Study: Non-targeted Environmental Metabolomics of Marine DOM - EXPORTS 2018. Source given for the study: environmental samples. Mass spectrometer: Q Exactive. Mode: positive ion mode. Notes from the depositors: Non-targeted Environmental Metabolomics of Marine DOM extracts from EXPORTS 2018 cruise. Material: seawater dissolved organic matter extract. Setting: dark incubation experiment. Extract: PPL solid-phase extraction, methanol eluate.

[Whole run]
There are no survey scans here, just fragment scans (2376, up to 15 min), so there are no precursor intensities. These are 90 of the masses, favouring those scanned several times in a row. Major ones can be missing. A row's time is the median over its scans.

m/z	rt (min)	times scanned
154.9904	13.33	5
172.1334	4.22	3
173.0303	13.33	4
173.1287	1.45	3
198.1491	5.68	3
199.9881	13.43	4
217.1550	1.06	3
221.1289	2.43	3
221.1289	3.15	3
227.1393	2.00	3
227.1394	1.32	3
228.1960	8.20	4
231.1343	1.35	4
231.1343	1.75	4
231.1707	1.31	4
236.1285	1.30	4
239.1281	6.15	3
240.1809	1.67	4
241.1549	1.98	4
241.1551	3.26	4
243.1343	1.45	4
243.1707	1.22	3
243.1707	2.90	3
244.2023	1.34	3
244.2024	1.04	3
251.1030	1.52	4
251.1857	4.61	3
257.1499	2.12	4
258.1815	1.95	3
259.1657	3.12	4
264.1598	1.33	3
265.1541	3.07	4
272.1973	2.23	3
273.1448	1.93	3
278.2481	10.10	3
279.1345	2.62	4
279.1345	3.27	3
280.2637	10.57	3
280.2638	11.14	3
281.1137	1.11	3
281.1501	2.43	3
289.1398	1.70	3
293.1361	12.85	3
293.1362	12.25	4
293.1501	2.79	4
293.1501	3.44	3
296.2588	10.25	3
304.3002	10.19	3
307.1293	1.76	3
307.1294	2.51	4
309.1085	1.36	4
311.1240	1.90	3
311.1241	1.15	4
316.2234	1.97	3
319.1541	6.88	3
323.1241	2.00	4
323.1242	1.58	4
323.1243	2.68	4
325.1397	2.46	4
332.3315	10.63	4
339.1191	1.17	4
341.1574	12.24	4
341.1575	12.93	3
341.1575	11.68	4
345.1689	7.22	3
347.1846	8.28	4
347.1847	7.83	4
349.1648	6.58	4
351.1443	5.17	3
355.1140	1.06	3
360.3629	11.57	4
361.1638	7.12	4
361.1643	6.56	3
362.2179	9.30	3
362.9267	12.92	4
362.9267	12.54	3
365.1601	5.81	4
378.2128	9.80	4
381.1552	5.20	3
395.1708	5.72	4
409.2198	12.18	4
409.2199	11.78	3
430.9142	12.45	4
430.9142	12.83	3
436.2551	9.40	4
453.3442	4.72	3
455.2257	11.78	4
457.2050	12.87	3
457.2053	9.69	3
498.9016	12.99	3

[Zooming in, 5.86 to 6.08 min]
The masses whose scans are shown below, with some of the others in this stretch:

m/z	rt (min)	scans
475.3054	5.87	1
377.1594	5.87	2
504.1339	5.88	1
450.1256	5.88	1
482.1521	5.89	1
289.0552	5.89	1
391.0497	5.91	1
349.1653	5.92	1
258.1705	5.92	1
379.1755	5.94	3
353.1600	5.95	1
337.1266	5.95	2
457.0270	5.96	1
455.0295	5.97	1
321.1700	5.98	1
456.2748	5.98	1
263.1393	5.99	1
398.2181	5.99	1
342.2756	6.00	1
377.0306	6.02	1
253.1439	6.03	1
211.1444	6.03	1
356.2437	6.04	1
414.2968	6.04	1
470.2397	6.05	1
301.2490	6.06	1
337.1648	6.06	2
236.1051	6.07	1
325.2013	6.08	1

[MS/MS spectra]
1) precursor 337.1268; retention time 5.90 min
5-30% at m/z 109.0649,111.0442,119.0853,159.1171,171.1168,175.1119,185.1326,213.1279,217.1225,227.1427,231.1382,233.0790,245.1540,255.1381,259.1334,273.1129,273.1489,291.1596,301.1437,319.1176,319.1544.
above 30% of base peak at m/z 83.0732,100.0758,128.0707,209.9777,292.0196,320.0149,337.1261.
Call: Reads as metal adduct ion. (p = 0.59)

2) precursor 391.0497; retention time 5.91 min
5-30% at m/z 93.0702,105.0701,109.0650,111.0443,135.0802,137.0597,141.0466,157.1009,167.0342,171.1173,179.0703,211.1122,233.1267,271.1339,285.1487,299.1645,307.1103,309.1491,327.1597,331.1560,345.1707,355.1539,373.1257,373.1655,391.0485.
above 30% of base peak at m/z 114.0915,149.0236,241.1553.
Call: Fragments with one fitting formula: 171.1173 C13H15+, 157.1009 C12H13+, 137.0597 C8H9O2+, 135.0802 C9H11O+, 114.0915 C6H12NO+, 111.0443 C6H7O2+, 109.0650 C7H9O+, 105.0701 C8H9+, 93.0702 C7H9+.

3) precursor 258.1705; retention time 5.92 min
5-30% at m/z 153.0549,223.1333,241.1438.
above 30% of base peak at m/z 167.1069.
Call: Ion formula C13H24NO4+; adduct and structure open. (p = 1.00).
Assigned peaks:
  167.1069: C10H15O2+ loss of C3H9NO2
  223.1333: C13H19O3+ loss of H2O + NH3
  241.1438: C13H21O4+ loss of NH3

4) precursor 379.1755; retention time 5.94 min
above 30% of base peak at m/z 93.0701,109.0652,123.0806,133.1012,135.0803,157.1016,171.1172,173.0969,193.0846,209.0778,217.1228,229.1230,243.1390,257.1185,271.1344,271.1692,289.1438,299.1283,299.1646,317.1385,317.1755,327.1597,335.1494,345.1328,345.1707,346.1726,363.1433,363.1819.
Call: C20H27O7+; most likely C20H26O7 as [M+H]+. No structure assigned. (p = 0.86).
Assigned peaks:
  93.0701: C7H9+
  109.0652: C7H9O+
  133.1012: C10H13+
  135.0803: C9H11O+
  157.1016: C12H13+
  171.1172: C13H15+
  173.0969: C12H13O+
  217.1228: C14H17O2+
  229.1230: C15H17O2+
  243.1390: C16H19O2+
  271.1692: C18H23O2+
  289.1438: C17H21O4+ loss of C3H6O3
  299.1283: C18H19O4+
  299.1646: C19H23O3+ loss of CH4O4
  317.1385: C18H21O5+ loss of C2H6O2
  317.1755: C19H25O4+ loss of CH2O3
  335.1494: C18H23O6+ loss of C2H4O
  345.1328: C19H21O6+
  363.1433: C19H23O7+ loss of CH4

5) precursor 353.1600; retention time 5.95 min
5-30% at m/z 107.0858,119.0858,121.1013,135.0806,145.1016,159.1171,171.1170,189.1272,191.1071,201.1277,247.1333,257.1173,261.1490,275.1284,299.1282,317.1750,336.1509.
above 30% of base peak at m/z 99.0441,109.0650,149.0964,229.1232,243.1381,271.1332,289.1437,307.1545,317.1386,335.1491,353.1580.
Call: C18H25O7+; most likely C18H24O7 as [M+H]+. No structure assigned. (p = 0.92).
Ranked candidates for C18H24O7 [M+H]+:
  CC1C(=O)OC2CC34C5CC(C(C)(C)C)C3C(O)OC4(C(=O)O5)C21O, p=0.08
  CC1C2OC3=C(C(=O)OC3(C)O)C(=O)C1(C)C1CCCCC1(O)C2O, p=0.05
  not listed, p=0.87
Assigned peaks:
  99.0441: C5H7O2+
  107.0858: C8H11+
  109.0650: C7H9O+
  119.0858: C9H11+
  121.1013: C9H13+
  135.0806: C9H11O+
  145.1016: C11H13+
  149.0964: C10H13O+
  159.1171: C12H15+
  171.1170: C13H15+
  189.1272: C13H17O+
  191.1071: C12H15O2+
  201.1277: C14H17O+
  229.1232: C15H17O2+
  243.1381: C16H19O2+
  247.1333: C15H19O3+
  257.1173: C16H17O3+
  261.1490: C16H21O3+ loss of C2H4O4
  271.1332: C17H19O3+
  275.1284: C16H19O4+ loss of C2H6O3
  289.1437: C17H21O4+ loss of CH2O2 + H2O
  299.1282: C18H19O4+ loss of 3 H2O
  307.1545: C17H23O5+ loss of CH2O2
  317.1386: C18H21O5+ loss of 2 H2O
  335.1491: C18H23O6+ loss of H2O
  353.1580: C18H25O7+ (precursor)

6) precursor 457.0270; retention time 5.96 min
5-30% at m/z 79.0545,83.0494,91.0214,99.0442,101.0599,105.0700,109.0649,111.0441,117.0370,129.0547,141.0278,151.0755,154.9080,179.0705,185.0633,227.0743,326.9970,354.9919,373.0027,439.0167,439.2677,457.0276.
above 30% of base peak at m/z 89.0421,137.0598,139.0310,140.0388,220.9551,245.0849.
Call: Losses from the precursor: H2O to 439.0167. Fragments with one fitting formula: 151.0755 C9H11O2+, 137.0598 C8H9O2+, 129.0547 C6H9O3+, 111.0441 C6H7O2+, 109.0649 C7H9O+, 105.0700 C8H9+, 101.0599 C5H9O2+, 99.0442 C5H7O2+, 83.0494 C5H7O+, 79.0545 C6H7+.

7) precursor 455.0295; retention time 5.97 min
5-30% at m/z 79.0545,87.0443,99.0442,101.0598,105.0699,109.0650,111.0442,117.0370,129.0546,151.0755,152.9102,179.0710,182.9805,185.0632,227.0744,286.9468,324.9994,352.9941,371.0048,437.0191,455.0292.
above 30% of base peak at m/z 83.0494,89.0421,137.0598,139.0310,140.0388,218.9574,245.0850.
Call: Losses from the precursor: H2O to 437.0191. Fragments with one fitting formula: 151.0755 C9H11O2+, 137.0598 C8H9O2+, 129.0546 C6H9O3+, 111.0442 C6H7O2+, 109.0650 C7H9O+, 105.0699 C8H9+, 101.0598 C5H9O2+, 99.0442 C5H7O2+, 87.0443 C4H7O2+, 83.0494 C5H7O+, 79.0545 C6H7+.

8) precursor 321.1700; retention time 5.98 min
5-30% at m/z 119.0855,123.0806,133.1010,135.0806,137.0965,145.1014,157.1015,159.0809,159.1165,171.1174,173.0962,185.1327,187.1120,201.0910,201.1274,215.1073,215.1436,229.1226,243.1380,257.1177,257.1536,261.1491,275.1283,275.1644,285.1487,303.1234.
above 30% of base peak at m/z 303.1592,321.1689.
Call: Ion formula C18H25O5+; adduct and structure open. (p = 1.00).
Assigned peaks:
  119.0855: C9H11+
  133.1010: C10H13+
  135.0806: C9H11O+
  137.0965: C9H13O+
  145.1014: C11H13+
  157.1015: C12H13+
  159.0809: C11H11O+
  159.1165: C12H15+
  171.1174: C13H15+
  173.0962: C12H13O+
  185.1327: C14H17+
  187.1120: C13H15O+
  201.0910: C13H13O2+
  201.1274: C14H17O+
  215.1073: C14H15O2+
  215.1436: C15H19O+
  229.1226: C15H17O2+ loss of C3H8O3
  243.1380: C16H19O2+ loss of C2H6O3
  257.1177: C16H17O3+
  257.1536: C17H21O2+ loss of CH2O2 + H2O
  261.1491: C16H21O3+ loss of C2H4O2
  275.1283: C16H19O4+ loss of C2H6O
  275.1644: C17H23O3+ loss of CH2O2
  285.1487: C18H21O3+ loss of 2 H2O
  303.1592: C18H23O4+ loss of H2O
  321.1689: C18H25O5+ (precursor)

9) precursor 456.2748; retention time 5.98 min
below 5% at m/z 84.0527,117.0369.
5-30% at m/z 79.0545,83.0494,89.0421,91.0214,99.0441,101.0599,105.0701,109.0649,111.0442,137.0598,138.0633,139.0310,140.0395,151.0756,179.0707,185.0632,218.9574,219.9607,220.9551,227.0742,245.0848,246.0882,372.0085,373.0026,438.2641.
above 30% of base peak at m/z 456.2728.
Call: Ion formula probably C27H38NO5+.

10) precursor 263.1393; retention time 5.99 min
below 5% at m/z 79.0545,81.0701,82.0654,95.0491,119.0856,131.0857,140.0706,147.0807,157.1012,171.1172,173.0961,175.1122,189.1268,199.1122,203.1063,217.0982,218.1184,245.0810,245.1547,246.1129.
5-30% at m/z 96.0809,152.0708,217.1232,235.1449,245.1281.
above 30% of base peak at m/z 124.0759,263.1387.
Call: Ion formula probably C14H19N2O3+. (p = 0.80).
Assigned peaks:
  79.0545: C6H7+
  96.0809: C6H10N+
  124.0759: C7H10NO+
  152.0708: C8H10NO2+
  175.1122: C12H15O+ loss of C2H4N2O2
  203.1063: C13H15O2+ loss of CH4N2O
  235.1449: C13H19N2O2+ loss of CO
  245.1281: C14H17N2O2+ loss of H2O
  263.1387: C14H19N2O3+ (precursor)

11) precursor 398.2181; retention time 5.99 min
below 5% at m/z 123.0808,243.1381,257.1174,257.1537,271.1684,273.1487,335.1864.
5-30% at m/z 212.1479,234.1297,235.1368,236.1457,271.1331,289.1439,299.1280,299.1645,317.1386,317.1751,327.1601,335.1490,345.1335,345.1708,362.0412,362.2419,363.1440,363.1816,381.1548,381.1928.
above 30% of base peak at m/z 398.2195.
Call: C20H32NO7+; most likely C20H28O7 as [M+NH4]+. No structure assigned. (p = 0.94).
Assigned peaks:
  257.1537: C17H21O2+
  271.1331: C17H19O3+
  273.1487: C17H21O3+
  289.1439: C17H21O4+
  299.1280: C18H19O4+
  299.1645: C19H23O3+
  317.1386: C18H21O5+
  317.1751: C19H25O4+
  327.1601: C20H23O4+
  335.1490: C18H23O6+
  335.1864: C19H27O5+ loss of CH5NO2
  345.1708: C20H25O5+ loss of 2 H2O + NH3
  363.1816: C20H27O6+ loss of H2O + NH3
  398.2195: C20H32NO7+ (precursor)

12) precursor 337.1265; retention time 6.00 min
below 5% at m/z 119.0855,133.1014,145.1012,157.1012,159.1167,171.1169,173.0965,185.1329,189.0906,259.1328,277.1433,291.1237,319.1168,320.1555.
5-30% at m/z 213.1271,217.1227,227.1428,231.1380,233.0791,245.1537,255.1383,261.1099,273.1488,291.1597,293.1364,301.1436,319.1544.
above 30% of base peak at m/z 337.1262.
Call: Likely calcium adduct ion: CaC15H25N2O2S+. (p = 0.61)

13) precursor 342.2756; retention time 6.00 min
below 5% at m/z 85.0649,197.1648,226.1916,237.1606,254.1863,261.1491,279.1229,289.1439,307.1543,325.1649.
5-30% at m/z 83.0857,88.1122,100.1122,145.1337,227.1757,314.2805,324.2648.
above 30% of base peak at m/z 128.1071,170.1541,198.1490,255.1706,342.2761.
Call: C18H36N3O3+; most likely C18H35N3O3 as [M+H]+. No structure assigned. (p = 0.90).
Assigned peaks:
  83.0857: C6H11+
  88.1122: C5H14N+
  100.1122: C6H14N+
  128.1071: C7H14NO+
  145.1337: C7H17N2O+
  170.1541: C10H20NO+
  198.1490: C11H20NO2+
  227.1757: C12H23N2O2+
  255.1706: C13H23N2O3+ loss of C5H13N
  314.2805: C17H36N3O2+ loss of CO
  324.2648: C18H34N3O2+ loss of H2O
  342.2761: C18H36N3O3+ (precursor)

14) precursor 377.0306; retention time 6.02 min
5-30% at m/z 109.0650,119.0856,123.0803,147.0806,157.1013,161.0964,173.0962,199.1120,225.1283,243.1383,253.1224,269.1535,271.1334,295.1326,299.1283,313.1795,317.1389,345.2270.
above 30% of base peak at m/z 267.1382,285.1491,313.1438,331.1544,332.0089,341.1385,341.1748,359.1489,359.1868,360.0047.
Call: Losses from the precursor: NH3 to 360.0047, CH3NO to 332.0089. Fragments with one fitting formula: 157.1013 C12H13+, 119.0856 C9H11+, 109.0650 C7H9O+.

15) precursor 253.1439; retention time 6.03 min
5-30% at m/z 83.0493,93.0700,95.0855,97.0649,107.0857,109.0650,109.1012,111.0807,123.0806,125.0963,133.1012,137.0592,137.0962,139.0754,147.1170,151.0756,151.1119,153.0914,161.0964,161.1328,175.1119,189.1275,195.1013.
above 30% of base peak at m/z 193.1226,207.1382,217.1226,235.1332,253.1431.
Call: C14H21O4+; most likely C14H20O4 as [M+H]+. No structure assigned. (p = 0.97).
Assigned peaks:
  83.0493: C5H7O+
  93.0700: C7H9+
  95.0855: C7H11+
  97.0649: C6H9O+
  107.0857: C8H11+
  109.0650: C7H9O+
  109.1012: C8H13+
  111.0807: C7H11O+
  125.0963: C8H13O+
  133.1012: C10H13+
  137.0592: C8H9O2+
  137.0962: C9H13O+
  139.0754: C8H11O2+
  147.1170: C11H15+
  151.0756: C9H11O2+
  151.1119: C10H15O+
  153.0914: C9H13O2+
  161.0964: C11H13O+ loss of C3H8O3
  161.1328: C12H17+ loss of C2H4O4
  175.1119: C12H15O+ loss of C2H6O3
  189.1275: C13H17O+ loss of CH2O2 + H2O
  193.1226: C12H17O2+ loss of C2H4O2
  195.1013: C11H15O3+ loss of C3H6O
  207.1382: C13H19O2+ loss of CH2O2
  217.1226: C14H17O2+ loss of 2 H2O
  235.1332: C14H19O3+ loss of H2O
  253.1431: C14H21O4+ (precursor)

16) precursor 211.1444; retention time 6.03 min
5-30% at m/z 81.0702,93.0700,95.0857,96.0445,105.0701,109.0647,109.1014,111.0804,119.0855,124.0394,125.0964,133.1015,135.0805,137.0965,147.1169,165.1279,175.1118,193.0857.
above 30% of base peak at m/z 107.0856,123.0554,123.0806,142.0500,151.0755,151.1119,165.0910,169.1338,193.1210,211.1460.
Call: Losses from the precursor: C2H2O to 169.1338. Fragments with one fitting formula: 169.1338 C9H17N2O+, 165.1279 C11H17O+, 151.1119 C10H15O+, 151.0755 C9H11O2+, 147.1169 C11H15+, 137.0965 C9H13O+, 135.0805 C9H11O+, 133.1015 C10H13+, 125.0964 C8H13O+, 124.0394 C6H6NO2+, 123.0554 C6H7N2O+, 119.0855 C9H11+, 111.0804 C7H11O+, 109.1014 C8H13+, 109.0647 C7H9O+, 107.0856 C8H11+, 105.0701 C8H9+, 96.0445 C5H6NO+, 95.0857 C7H11+, 93.0700 C7H9+, 81.0702 C6H9+.

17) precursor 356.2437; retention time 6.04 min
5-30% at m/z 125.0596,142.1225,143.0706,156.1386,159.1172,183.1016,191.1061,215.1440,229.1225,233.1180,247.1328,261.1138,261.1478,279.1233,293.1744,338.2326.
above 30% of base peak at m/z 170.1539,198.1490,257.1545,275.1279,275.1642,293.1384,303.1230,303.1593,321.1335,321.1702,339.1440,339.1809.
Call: Losses from the precursor: H2O to 338.2326. Fragments with one fitting formula: 170.1539 C10H20NO+, 156.1386 C9H18NO+, 143.0706 C7H11O3+, 142.1225 C8H16NO+, 125.0596 C7H9O2+.

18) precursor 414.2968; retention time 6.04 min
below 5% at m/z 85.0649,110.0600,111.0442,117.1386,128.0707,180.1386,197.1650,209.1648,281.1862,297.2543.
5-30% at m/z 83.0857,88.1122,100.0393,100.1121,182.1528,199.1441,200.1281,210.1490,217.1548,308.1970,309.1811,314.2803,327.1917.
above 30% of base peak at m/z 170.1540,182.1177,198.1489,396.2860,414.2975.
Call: C21H40N3O5+; most likely C21H39N3O5 as [M+H]+. No structure assigned. (p = 0.99). Likely class: Fatty Acyls.
Assigned peaks:
  83.0857: C6H11+
  85.0649: C5H9O+
  88.1122: C5H14N+
  100.0393: C4H6NO2+
  100.1121: C6H14N+
  170.1540: C10H20NO+
  182.1177: C10H16NO2+
  198.1489: C11H20NO2+
  199.1441: C10H19N2O2+
  200.1281: C10H18NO3+
  210.1490: C12H20NO2+
  217.1548: C10H21N2O3+
  314.2803: C17H36N3O2+
  327.1917: C16H27N2O5+ loss of C5H13N
  396.2860: C21H38N3O4+ loss of H2O
  414.2975: C21H40N3O5+ (precursor)

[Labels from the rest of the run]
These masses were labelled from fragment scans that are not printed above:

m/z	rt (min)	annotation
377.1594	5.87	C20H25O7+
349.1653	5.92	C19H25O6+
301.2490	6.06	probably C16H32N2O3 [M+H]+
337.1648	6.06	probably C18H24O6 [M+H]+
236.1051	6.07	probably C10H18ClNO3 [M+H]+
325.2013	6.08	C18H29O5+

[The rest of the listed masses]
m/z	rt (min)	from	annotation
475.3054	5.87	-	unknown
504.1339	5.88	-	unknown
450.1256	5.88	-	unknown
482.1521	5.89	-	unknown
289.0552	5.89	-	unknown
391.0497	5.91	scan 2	unknown
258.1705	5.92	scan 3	C13H24NO4+
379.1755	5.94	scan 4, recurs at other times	probably C20H26O7 [M+H]+ (perhaps background, or a peak's tail)
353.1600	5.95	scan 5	probably C18H24O7 [M+H]+
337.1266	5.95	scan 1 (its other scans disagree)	probably a metal adduct ion
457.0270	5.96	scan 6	unknown
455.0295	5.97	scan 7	unknown
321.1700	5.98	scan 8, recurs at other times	C18H25O5+ (perhaps background, or a peak's tail)
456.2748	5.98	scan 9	tentatively C27H38NO5+
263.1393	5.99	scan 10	tentatively C14H19N2O3+
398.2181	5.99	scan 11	probably C20H28O7 [M+NH4]+
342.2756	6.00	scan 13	probably C18H35N3O3 [M+H]+
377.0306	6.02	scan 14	unknown
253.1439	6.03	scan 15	probably C14H20O4 [M+H]+
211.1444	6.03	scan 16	unknown
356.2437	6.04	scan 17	unknown
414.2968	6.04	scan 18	probably C21H39N3O5 [M+H]+
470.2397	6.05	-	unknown